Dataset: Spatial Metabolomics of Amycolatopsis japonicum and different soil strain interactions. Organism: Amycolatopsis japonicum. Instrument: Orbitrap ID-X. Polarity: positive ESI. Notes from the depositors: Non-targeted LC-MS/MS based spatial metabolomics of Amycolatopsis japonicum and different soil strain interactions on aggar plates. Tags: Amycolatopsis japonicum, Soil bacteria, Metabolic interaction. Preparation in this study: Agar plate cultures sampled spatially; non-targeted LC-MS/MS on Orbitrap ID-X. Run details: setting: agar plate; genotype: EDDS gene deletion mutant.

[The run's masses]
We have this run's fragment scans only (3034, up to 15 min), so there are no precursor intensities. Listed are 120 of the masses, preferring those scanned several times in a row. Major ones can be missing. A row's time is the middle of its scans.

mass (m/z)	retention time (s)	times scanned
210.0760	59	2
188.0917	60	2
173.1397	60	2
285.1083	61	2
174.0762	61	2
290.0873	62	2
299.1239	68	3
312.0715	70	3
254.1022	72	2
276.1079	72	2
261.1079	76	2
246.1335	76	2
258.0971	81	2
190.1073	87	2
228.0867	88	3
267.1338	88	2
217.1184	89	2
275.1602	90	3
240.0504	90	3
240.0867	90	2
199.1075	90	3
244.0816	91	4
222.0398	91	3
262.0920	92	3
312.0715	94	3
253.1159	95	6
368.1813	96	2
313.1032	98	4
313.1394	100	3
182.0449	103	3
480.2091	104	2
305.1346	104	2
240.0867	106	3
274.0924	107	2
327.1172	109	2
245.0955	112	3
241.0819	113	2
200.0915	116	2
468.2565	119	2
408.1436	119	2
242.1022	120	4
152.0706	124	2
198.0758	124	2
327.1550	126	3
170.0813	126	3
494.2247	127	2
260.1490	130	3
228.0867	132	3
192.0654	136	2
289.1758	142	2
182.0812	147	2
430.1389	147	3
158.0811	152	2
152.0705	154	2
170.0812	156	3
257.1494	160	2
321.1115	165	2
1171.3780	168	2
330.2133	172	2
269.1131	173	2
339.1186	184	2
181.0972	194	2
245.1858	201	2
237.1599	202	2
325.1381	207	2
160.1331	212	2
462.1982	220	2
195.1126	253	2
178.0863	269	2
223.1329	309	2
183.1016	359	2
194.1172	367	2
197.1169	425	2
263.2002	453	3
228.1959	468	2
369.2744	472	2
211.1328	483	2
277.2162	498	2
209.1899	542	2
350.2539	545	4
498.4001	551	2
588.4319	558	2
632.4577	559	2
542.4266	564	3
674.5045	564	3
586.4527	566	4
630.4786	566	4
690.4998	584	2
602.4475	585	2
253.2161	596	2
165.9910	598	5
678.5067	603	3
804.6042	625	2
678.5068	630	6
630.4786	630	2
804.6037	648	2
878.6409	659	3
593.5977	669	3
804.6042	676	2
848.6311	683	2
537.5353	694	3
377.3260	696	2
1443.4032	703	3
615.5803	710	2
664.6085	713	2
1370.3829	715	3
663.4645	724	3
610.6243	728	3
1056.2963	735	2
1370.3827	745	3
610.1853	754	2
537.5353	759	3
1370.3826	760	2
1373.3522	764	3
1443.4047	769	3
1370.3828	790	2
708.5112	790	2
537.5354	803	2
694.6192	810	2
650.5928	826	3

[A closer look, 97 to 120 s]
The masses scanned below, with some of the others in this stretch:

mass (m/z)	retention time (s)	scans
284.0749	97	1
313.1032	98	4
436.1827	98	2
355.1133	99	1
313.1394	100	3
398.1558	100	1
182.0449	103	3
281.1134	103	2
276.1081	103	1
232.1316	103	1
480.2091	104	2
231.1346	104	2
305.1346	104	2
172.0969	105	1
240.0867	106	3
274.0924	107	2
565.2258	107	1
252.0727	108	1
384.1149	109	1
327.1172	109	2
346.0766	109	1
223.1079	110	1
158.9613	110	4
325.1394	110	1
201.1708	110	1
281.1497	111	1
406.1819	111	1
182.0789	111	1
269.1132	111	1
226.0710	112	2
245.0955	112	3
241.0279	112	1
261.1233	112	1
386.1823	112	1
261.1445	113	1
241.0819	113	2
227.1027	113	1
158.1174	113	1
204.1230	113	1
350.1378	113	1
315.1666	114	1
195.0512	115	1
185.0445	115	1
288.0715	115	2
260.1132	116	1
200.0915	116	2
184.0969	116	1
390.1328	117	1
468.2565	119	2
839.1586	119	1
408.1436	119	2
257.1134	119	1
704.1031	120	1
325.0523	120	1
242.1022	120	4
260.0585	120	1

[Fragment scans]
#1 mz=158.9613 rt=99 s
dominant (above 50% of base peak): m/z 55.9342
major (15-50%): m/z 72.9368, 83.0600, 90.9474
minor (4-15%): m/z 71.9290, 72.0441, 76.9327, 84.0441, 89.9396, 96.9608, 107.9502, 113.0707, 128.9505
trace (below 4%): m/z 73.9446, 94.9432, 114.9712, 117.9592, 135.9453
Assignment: Reads as salt cluster ion. Estimated probability 0.80.

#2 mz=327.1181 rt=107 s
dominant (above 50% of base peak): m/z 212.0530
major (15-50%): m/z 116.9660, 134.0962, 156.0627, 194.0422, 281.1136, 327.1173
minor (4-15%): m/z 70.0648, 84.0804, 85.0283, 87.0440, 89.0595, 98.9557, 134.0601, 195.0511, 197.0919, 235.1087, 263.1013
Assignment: Best ion formula, uncertain: C12H20N2NaO7+. Estimated probability 0.75.
Peak formulas, by exact mass:
  m/z 70.0648 C4H8N+
  m/z 84.0804 C5H10N+
  m/z 85.0283 C4H5O2+
  m/z 87.0440 C4H7O2+
  m/z 89.0595 C4H9O2+
  m/z 134.0601 C8H8NO+
  m/z 134.0962 C9H12N+
  m/z 156.0627 C5H11NNaO3+
  m/z 194.0422 C7H9NNaO4+
  m/z 197.0919 C9H13N2O3+
  m/z 212.0530 C7H11NNaO5+
  m/z 327.1173 C12H20N2NaO7+ precursor

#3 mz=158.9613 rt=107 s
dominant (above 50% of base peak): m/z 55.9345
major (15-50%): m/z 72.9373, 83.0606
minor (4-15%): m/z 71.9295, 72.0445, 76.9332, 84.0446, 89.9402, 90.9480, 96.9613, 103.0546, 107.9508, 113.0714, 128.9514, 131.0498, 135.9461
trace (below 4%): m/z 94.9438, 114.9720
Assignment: Reads as salt cluster ion. Estimated probability 0.80.

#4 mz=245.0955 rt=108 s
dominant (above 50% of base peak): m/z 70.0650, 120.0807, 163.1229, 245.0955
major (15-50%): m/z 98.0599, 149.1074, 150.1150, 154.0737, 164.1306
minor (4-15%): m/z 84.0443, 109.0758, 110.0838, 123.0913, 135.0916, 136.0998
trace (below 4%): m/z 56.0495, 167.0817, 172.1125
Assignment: Tentatively Cyclo(L-Pro-OMet), C[S+]([O-])CCC1NC(=O)C2CCCN2C1=O or a related isomer (C10H16N2O3S, [M+H]+). Estimated probability 0.50. Likely class: Carboxylic acids and derivatives. A better scan would help confirm this.
Peak formulas, by exact mass:
  m/z 70.0650 C4H8N+
  m/z 84.0443 C4H6NO+
  m/z 98.0599 C5H8NO+
  m/z 109.0758 C6H9N2+
  m/z 120.0807 C8H10N+
  m/z 123.0913 C7H11N2+
  m/z 135.0916 C8H11N2+
  m/z 149.1074 C9H13N2+
  m/z 150.1150 C9H14N2+•
  m/z 154.0737 C7H10N2O2+•
  m/z 163.1229 C10H15N2+
  m/z 164.1306 C10H16N2+•
  m/z 167.0817 C8H11N2O2+
  m/z 245.0955 C10H17N2O3S+ precursor

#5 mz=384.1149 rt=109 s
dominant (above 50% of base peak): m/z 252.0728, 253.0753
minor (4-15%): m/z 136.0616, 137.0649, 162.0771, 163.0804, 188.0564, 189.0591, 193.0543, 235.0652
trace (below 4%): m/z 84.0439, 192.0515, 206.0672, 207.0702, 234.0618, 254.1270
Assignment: Likely S-N6-succinyladenosine, O=C(O)CC(Nc1ncnc2c1ncn2C1OC(CO)C(O)C1O)C(=O)O (C14H17N5O8, [M+H]+).

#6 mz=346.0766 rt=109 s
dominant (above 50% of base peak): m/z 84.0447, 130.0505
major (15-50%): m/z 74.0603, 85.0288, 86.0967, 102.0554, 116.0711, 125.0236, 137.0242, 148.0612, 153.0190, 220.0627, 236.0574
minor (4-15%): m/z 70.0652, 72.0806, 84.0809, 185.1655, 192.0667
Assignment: Likely formula C13H15NO10 ([M+H]+, ion C13H16NO10+). Estimated probability 0.85.
Peak formulas, by exact mass:
  m/z 70.0652 C4H8N+
  m/z 72.0806 C4H10N+
  m/z 74.0603 C3H8NO+
  m/z 84.0447 C4H6NO+
  m/z 84.0809 C5H10N+
  m/z 85.0288 C4H5O2+
  m/z 86.0967 C5H12N+
  m/z 102.0554 C4H8NO2+
  m/z 116.0711 C5H10NO2+
  m/z 125.0236 C6H5O3+
  m/z 130.0505 C5H8NO3+

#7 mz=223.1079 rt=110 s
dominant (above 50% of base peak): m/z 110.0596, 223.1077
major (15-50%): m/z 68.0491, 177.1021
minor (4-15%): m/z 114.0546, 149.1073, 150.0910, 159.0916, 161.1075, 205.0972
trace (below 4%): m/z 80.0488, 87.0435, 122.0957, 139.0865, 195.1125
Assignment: The ion is C11H15N2O3+. Estimated probability 0.99.
Peak formulas, by exact mass:
  m/z 68.0491 C4H6N+
  m/z 110.0596 C6H8NO+
  m/z 114.0546 C5H8NO2+
  m/z 149.1073 C9H13N2+
  m/z 150.0910 C9H12NO+
  m/z 159.0916 C10H11N2+
  m/z 161.1075 C10H13N2+
  m/z 177.1021 C10H13N2O+
  m/z 205.0972 C11H13N2O2+
  m/z 223.1077 C11H15N2O3+ precursor

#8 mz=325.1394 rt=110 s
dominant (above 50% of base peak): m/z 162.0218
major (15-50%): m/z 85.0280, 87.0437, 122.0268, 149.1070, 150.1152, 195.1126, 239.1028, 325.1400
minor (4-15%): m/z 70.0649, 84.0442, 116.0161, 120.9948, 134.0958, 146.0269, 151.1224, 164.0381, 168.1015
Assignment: Best ion formula, uncertain: C15H21N2O6+. Another ion of the same compound would help confirm this. Estimated probability 0.61.
Peak formulas, by exact mass:
  m/z 70.0649 C4H8N+
  m/z 84.0442 C4H6NO+
  m/z 85.0280 C4H5O2+
  m/z 87.0437 C4H7O2+
  m/z 134.0958 C9H12N+
  m/z 149.1070 C9H13N2+
  m/z 150.1152 C9H14N2+•
  m/z 151.1224 C9H15N2+
  m/z 168.1015 C9H14NO2+
  m/z 195.1126 C10H15N2O2+
  m/z 239.1028 C11H15N2O4+
  m/z 325.1400 C15H21N2O6+ precursor

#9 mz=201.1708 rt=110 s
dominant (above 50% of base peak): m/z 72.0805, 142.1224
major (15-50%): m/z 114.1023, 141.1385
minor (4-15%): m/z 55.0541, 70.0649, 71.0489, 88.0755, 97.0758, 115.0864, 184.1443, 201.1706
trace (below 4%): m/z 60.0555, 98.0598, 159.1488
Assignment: Likely formula C9H20N4O ([M+H]+, ion C9H21N4O+). Estimated probability 1.00.
Peak formulas, by exact mass:
  m/z 55.0541 C4H7+
  m/z 70.0649 C4H8N+
  m/z 71.0489 C4H7O+
  m/z 72.0805 C4H10N+
  m/z 88.0755 C4H10NO+
  m/z 97.0758 C5H9N2+
  m/z 114.1023 C5H12N3+
  m/z 115.0864 C5H11N2O+
  m/z 141.1385 C8H17N2+
  m/z 142.1224 C8H16NO+
  m/z 184.1443 C9H18N3O+
  m/z 201.1706 C9H21N4O+ precursor

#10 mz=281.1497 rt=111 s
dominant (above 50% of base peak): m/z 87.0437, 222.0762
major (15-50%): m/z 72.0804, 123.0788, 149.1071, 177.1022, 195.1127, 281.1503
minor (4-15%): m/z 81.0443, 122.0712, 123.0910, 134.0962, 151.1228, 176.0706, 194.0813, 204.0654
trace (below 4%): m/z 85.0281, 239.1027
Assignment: [M+H]+ of C14H20N2O4; probably Val-Tyr, CC(C)C(N)C(=O)NC(Cc1ccc(O)cc1)C(=O)O or a near isomer. A better scan would help confirm this. Estimated probability 0.72.
Peak formulas, by exact mass:
  m/z 72.0804 C4H10N+
  m/z 81.0443 C4H5N2+
  m/z 87.0437 C4H7O2+
  m/z 123.0910 C7H11N2+
  m/z 134.0962 C9H12N+
  m/z 149.1071 C9H13N2+
  m/z 151.1228 C9H15N2+
  m/z 176.0706 C10H10NO2+
  m/z 177.1022 C10H13N2O+
  m/z 194.0813 C10H12NO3+
  m/z 195.1127 C10H15N2O2+
  m/z 204.0654 C11H10NO3+
  m/z 222.0762 C11H12NO4+
  m/z 281.1503 C14H21N2O4+ precursor
Possible structures for C14H20N2O4 [M+H]+ (probability):
  0.46 Val-Tyr, CC(C)C(N)C(=O)NC(Cc1ccc(O)cc1)C(=O)O
  0.03 CCCC(N)C(=O)NC(Cc1ccc(O)cc1)C(=O)O
  0.51 none of these

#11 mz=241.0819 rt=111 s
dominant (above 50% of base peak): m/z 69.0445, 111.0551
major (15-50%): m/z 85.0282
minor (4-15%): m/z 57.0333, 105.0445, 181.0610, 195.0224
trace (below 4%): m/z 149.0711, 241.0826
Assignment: The ion is C10H13N2O5+. Estimated probability 0.99.
Peak formulas, by exact mass:
  m/z 57.0333 C3H5O+
  m/z 69.0445 C3H5N2+
  m/z 85.0282 C4H5O2+
  m/z 105.0445 C6H5N2+
  m/z 111.0551 C5H7N2O+
  m/z 181.0610 C8H9N2O3+
  m/z 241.0826 C10H13N2O5+ precursor

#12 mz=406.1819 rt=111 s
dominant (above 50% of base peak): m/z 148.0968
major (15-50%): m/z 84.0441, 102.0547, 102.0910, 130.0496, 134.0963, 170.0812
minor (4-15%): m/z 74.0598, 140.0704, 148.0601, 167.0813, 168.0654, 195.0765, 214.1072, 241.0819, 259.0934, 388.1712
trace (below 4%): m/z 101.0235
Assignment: Likely formula C16H27N3O9 ([M+H]+, ion C16H28N3O9+). Estimated probability 1.00.
Peak formulas, by exact mass:
  m/z 74.0598 C3H8NO+
  m/z 84.0441 C4H6NO+
  m/z 102.0547 C4H8NO2+
  m/z 102.0910 C5H12NO+
  m/z 130.0496 C5H8NO3+
  m/z 134.0963 C9H12N+
  m/z 140.0704 C7H10NO2+
  m/z 148.0601 C5H10NO4+
  m/z 148.0968 C6H14NO3+
  m/z 167.0813 C8H11N2O2+
  m/z 168.0654 C8H10NO3+
  m/z 170.0812 C8H12NO3+
  m/z 195.0765 C9H11N2O3+
  m/z 214.1072 C10H16NO4+
  m/z 241.0819 C10H13N2O5+
  m/z 388.1712 C16H26N3O8+

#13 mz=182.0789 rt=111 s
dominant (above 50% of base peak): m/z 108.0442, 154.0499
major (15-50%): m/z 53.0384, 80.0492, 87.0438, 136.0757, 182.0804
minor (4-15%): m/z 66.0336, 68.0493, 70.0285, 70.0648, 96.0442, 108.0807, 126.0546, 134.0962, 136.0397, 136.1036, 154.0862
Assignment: Likely formula C9H11NO3 ([M+H]+, ion C9H12NO3+). Estimated probability 0.89.
Peak formulas, by exact mass:
  m/z 53.0384 C4H5+
  m/z 66.0336 C4H4N+
  m/z 68.0493 C4H6N+
  m/z 70.0285 C3H4NO+
  m/z 70.0648 C4H8N+
  m/z 80.0492 C5H6N+
  m/z 87.0438 C4H7O2+
  m/z 96.0442 C5H6NO+
  m/z 108.0442 C6H6NO+
  m/z 108.0807 C7H10N+
  m/z 126.0546 C6H8NO2+
  m/z 136.0397 C7H6NO2+
  m/z 136.0757 C8H10NO+
  m/z 154.0499 C7H8NO3+
  m/z 154.0862 C8H12NO2+
  m/z 182.0804 C9H12NO3+ precursor

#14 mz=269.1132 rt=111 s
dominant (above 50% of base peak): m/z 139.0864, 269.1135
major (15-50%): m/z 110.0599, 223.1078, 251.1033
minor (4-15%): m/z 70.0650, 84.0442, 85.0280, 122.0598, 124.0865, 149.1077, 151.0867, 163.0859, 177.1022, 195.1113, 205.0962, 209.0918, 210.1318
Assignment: Likely formula C12H16N2O5 ([M+H]+, ion C12H17N2O5+). Estimated probability 0.84.
Peak formulas, by exact mass:
  m/z 70.0650 C4H8N+
  m/z 84.0442 C4H6NO+
  m/z 85.0280 C4H5O2+
  m/z 110.0599 C6H8NO+
  m/z 122.0598 C7H8NO+
  m/z 139.0864 C7H11N2O+
  m/z 149.1077 C9H13N2+
  m/z 151.0867 C8H11N2O+
  m/z 163.0859 C9H11N2O+
  m/z 177.1022 C10H13N2O+
  m/z 205.0962 C11H13N2O2+
  m/z 209.0918 C10H13N2O3+
  m/z 223.1078 C11H15N2O3+
  m/z 269.1135 C12H17N2O5+ precursor

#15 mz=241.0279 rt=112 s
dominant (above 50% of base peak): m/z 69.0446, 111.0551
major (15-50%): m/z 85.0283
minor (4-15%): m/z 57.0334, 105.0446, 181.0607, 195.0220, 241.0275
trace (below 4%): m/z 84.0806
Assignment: Best ion formula, uncertain: C9H9N2O4S+. Estimated probability 0.51.
Peak formulas, by exact mass:
  m/z 57.0334 C3H5O+
  m/z 69.0446 C3H5N2+
  m/z 85.0283 C4H5O2+
  m/z 105.0446 C6H5N2+
  m/z 111.0551 C5H7N2O+
  m/z 181.0607 C8H9N2O3+
  m/z 195.0220 C8H7N2O2S+
  m/z 241.0275 C9H9N2O4S+ precursor

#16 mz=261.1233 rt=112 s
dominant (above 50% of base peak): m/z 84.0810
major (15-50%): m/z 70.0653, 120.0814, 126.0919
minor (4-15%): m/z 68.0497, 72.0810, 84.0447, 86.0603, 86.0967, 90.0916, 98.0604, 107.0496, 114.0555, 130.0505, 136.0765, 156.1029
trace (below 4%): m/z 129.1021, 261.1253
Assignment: Likely formula C14H16N2O3 ([M+H]+, ion C14H17N2O3+). Estimated probability 0.86. Likely class: Carboxylic acids and derivatives.
Peak formulas, by exact mass:
  m/z 68.0497 C4H6N+
  m/z 70.0653 C4H8N+
  m/z 72.0810 C4H10N+
  m/z 84.0447 C4H6NO+
  m/z 84.0810 C5H10N+
  m/z 86.0603 C4H8NO+
  m/z 86.0967 C5H12N+
  m/z 90.0916 C4H12NO+
  m/z 98.0604 C5H8NO+
  m/z 107.0496 C7H7O+
  m/z 114.0555 C5H8NO2+
  m/z 120.0814 C8H10N+
  m/z 126.0919 C7H12NO+
  m/z 130.0505 C5H8NO3+
  m/z 261.1253 C14H17N2O3+ precursor
Possible structures for C14H16N2O3 [M+H]+ (probability):
  0.09 cyclo(Phe-4-Hyp), O=C1C(Cc2ccccc2)N=C(O)C2CC(O)CN12
  0.09 cyclo(-L-Phe-D-6-Hyp), O=C1C(Cc2ccccc2)N=C(O)C2(O)CCCN12
  0.06 cyclo(tyrosyl-prolyl), O=C1NC(Cc2ccc(O)cc2)C(=O)N2CCCC12
  0.76 none of these

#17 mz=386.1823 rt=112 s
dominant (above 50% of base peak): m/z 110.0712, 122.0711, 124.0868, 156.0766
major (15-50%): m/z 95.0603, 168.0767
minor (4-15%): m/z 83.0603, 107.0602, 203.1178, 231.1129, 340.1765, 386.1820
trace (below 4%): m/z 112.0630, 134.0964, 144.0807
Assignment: Best ion formula, uncertain: C19H24N5O4+. Estimated probability 0.83.
Peak formulas, by exact mass:
  m/z 83.0603 C4H7N2+
  m/z 95.0603 C5H7N2+
  m/z 107.0602 C6H7N2+
  m/z 110.0712 C5H8N3+
  m/z 122.0711 C6H8N3+
  m/z 124.0868 C6H10N3+
  m/z 156.0766 C6H10N3O2+
  m/z 168.0767 C7H10N3O2+
  m/z 203.1178 C12H15N2O+
  m/z 231.1129 C13H15N2O2+
  m/z 340.1765 C18H22N5O2+
  m/z 386.1820 C19H24N5O4+ precursor

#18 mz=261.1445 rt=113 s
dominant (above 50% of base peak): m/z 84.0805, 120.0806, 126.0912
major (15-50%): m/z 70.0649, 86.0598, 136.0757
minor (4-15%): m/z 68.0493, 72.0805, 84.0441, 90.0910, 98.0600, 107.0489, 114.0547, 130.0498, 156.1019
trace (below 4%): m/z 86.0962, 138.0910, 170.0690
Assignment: Likely formula C11H20N2O5 ([M+H]+, ion C11H21N2O5+). Estimated probability 0.88.
Peak formulas, by exact mass:
  m/z 68.0493 C4H6N+
  m/z 70.0649 C4H8N+
  m/z 72.0805 C4H10N+
  m/z 84.0441 C4H6NO+
  m/z 84.0805 C5H10N+
  m/z 86.0598 C4H8NO+
  m/z 90.0910 C4H12NO+
  m/z 98.0600 C5H8NO+
  m/z 107.0489 C7H7O+
  m/z 114.0547 C5H8NO2+
  m/z 120.0806 C8H10N+
  m/z 126.0912 C7H12NO+
  m/z 130.0498 C5H8NO3+
  m/z 136.0757 C8H10NO+
  m/z 156.1019 C8H14NO2+

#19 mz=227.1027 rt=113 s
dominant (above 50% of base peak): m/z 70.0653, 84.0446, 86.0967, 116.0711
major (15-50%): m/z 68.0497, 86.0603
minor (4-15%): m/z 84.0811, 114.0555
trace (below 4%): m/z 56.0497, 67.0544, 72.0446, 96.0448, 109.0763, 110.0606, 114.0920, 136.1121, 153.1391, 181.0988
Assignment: Tentatively PyroGlu-Pro, O=C1CCC(C(=O)N2CCCC2C(=O)O)N1 or a related isomer (C10H14N2O4, [M+H]+). Estimated probability 0.54. Likely class: Carboxylic acids and derivatives.
Peak formulas, by exact mass:
  m/z 68.0497 C4H6N+
  m/z 70.0653 C4H8N+
  m/z 84.0446 C4H6NO+
  m/z 84.0811 C5H10N+
  m/z 86.0603 C4H8NO+
  m/z 86.0967 C5H12N+
  m/z 114.0555 C5H8NO2+
  m/z 116.0711 C5H10NO2+

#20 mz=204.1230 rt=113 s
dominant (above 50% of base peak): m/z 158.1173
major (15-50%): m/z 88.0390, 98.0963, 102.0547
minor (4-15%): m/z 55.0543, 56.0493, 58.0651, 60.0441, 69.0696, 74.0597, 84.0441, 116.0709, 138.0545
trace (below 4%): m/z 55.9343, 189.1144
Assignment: The ion is C9H18NO4+. Estimated probability 1.00.
Peak formulas, by exact mass:
  m/z 55.0543 C4H7+
  m/z 56.0493 C3H6N+
  m/z 58.0651 C3H8N+
  m/z 60.0441 C2H6NO+
  m/z 69.0696 C5H9+
  m/z 74.0597 C3H8NO+
  m/z 84.0441 C4H6NO+
  m/z 88.0390 C3H6NO2+
  m/z 98.0963 C6H12N+
  m/z 102.0547 C4H8NO2+
  m/z 116.0709 C5H10NO2+
  m/z 138.0545 C7H8NO2+
  m/z 158.1173 C8H16NO2+

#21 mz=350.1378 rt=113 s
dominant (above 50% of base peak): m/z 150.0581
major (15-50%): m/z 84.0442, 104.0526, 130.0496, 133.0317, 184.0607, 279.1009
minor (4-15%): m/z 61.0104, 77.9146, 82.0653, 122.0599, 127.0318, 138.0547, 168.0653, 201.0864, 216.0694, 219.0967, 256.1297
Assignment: Likely formula C13H23N3O6S ([M+H]+, ion C13H24N3O6S+). Estimated probability 0.99.
Peak formulas, by exact mass:
  m/z 61.0104 C2H5S+
  m/z 82.0653 C5H8N+
  m/z 84.0442 C4H6NO+
  m/z 104.0526 C4H10NS+
  m/z 122.0599 C7H8NO+
  m/z 127.0318 C5H7N2S+
  m/z 130.0496 C5H8NO3+
  m/z 133.0317 C5H9O2S+
  m/z 138.0547 C7H8NO2+
  m/z 150.0581 C5H12NO2S+
  m/z 168.0653 C8H10NO3+
  m/z 184.0607 C8H10NO4+
  m/z 201.0864 C8H13N2O4+
  m/z 219.0967 C8H15N2O5+
  m/z 279.1009 C10H19N2O5S+
Possible structures for C13H23N3O6S [M+H]+ (probability):
  0.22 CSCCC(NC(=O)CCC(NC(=O)C(C)N)C(=O)O)C(=O)O (in silico)
  0.78 none of these

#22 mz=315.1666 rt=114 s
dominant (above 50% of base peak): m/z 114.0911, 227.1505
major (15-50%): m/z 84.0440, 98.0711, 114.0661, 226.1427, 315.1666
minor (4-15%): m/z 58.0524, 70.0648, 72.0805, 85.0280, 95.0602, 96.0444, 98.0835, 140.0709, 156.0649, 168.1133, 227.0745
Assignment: Best ion formula, uncertain: C13H23N4O5+. The call may need more than this one scan. Estimated probability 0.54.
Peak formulas, by exact mass:
  m/z 70.0648 C4H8N+
  m/z 72.0805 C4H10N+
  m/z 84.0440 C4H6NO+
  m/z 85.0280 C4H5O2+
  m/z 95.0602 C5H7N2+
  m/z 96.0444 C5H6NO+
  m/z 98.0711 C4H8N3+
  m/z 114.0661 C4H8N3O+
  m/z 114.0911 C6H12NO+
  m/z 140.0709 C7H10NO2+
  m/z 156.0649 C7H10NO3+
  m/z 168.1133 C8H14N3O+
  m/z 226.1427 C12H20NO3+
  m/z 227.1505 C10H19N4O2+
  m/z 315.1666 C13H23N4O5+ precursor

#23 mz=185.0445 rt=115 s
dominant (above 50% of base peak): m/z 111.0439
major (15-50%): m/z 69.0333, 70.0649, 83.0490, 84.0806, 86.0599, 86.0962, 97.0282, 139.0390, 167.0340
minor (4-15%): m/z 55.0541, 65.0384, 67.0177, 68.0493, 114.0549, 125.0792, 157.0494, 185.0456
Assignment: Level 4: C8H8O5 | [M+H]+.
Peak formulas, by exact mass:
  m/z 55.0541 C4H7+
  m/z 65.0384 C5H5+
  m/z 67.0177 C4H3O+
  m/z 69.0333 C4H5O+
  m/z 83.0490 C5H7O+
  m/z 97.0282 C5H5O2+
  m/z 111.0439 C6H7O2+
  m/z 139.0390 C7H7O3+
  m/z 157.0494 C7H9O4+
  m/z 167.0340 C8H7O4+
  m/z 185.0456 C8H9O5+ precursor

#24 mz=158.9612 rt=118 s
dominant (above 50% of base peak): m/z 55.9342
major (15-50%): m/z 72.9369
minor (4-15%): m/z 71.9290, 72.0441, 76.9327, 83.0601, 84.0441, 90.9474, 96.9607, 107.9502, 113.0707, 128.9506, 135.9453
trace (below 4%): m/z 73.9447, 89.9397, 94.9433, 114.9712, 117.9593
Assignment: Reads as inorganic or metal-containing ion. Estimated probability 0.80.

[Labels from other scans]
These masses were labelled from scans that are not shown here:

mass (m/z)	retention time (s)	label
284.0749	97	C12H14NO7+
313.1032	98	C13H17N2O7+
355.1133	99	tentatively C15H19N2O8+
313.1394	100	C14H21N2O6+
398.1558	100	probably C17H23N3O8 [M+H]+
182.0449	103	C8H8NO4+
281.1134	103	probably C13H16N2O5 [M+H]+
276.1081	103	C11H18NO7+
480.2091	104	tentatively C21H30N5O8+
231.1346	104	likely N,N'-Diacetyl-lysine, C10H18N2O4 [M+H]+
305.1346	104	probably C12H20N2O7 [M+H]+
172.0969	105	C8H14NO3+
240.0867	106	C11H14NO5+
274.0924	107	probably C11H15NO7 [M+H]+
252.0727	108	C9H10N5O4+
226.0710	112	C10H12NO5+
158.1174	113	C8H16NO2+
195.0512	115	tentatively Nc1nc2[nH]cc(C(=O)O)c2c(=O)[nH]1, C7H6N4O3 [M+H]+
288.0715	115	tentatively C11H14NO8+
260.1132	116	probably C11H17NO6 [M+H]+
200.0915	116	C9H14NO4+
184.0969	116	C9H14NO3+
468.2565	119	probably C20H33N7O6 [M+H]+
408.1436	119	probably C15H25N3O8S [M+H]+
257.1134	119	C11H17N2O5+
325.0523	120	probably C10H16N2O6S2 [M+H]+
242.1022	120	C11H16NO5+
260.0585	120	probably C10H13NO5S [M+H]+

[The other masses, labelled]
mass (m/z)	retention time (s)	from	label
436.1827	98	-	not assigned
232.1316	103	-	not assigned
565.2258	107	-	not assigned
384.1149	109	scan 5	likely S-N6-succinyladenosine, C14H17N5O8 [M+H]+
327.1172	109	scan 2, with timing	probably [M+Na]+ of the molecule that gives 305.1346 (C12H20N2O7)
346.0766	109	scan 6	probably C13H15NO10 [M+H]+
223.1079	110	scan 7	C11H15N2O3+
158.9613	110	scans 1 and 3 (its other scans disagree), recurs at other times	probably a salt cluster ion (perhaps background, or a peak's tail)
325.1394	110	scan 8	tentatively C15H21N2O6+
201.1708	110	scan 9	probably C9H20N4O [M+H]+
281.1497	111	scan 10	likely Val-Tyr or an isomer, C14H20N2O4 [M+H]+
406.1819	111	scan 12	probably C16H27N3O9 [M+H]+
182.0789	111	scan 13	probably C9H11NO3 [M+H]+
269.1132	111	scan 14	probably C12H16N2O5 [M+H]+
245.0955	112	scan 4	tentatively Cyclo(L-Pro-OMet) or an isomer, C10H16N2O3S [M+H]+
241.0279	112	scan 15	tentatively C9H9N2O4S+
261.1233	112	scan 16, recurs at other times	probably C14H16N2O3 [M+H]+ (perhaps background, or a peak's tail)
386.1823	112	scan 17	tentatively C19H24N5O4+
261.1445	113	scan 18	probably C11H20N2O5 [M+H]+
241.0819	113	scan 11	C10H13N2O5+
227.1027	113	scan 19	tentatively PyroGlu-Pro or an isomer, C10H14N2O4 [M+H]+
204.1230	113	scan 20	C9H18NO4+
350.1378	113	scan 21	probably C13H23N3O6S [M+H]+
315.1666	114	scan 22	tentatively C13H23N4O5+
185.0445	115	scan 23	probably C8H8O5 [M+H]+
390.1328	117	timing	probably [M+H-H2O]+ of the molecule that gives 408.1436 (C15H25N3O8S)
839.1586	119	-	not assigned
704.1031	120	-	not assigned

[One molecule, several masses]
- At 104 s, 2 masses probably come from one molecule, C12H20N2O7: 305.1346 [M+H]+ and 327.1172 [M+Na]+.
- At 119 s, 2 masses probably come from one molecule, C15H25N3O8S: 408.1436 [M+H]+ and 390.1328 [M+H-H2O]+.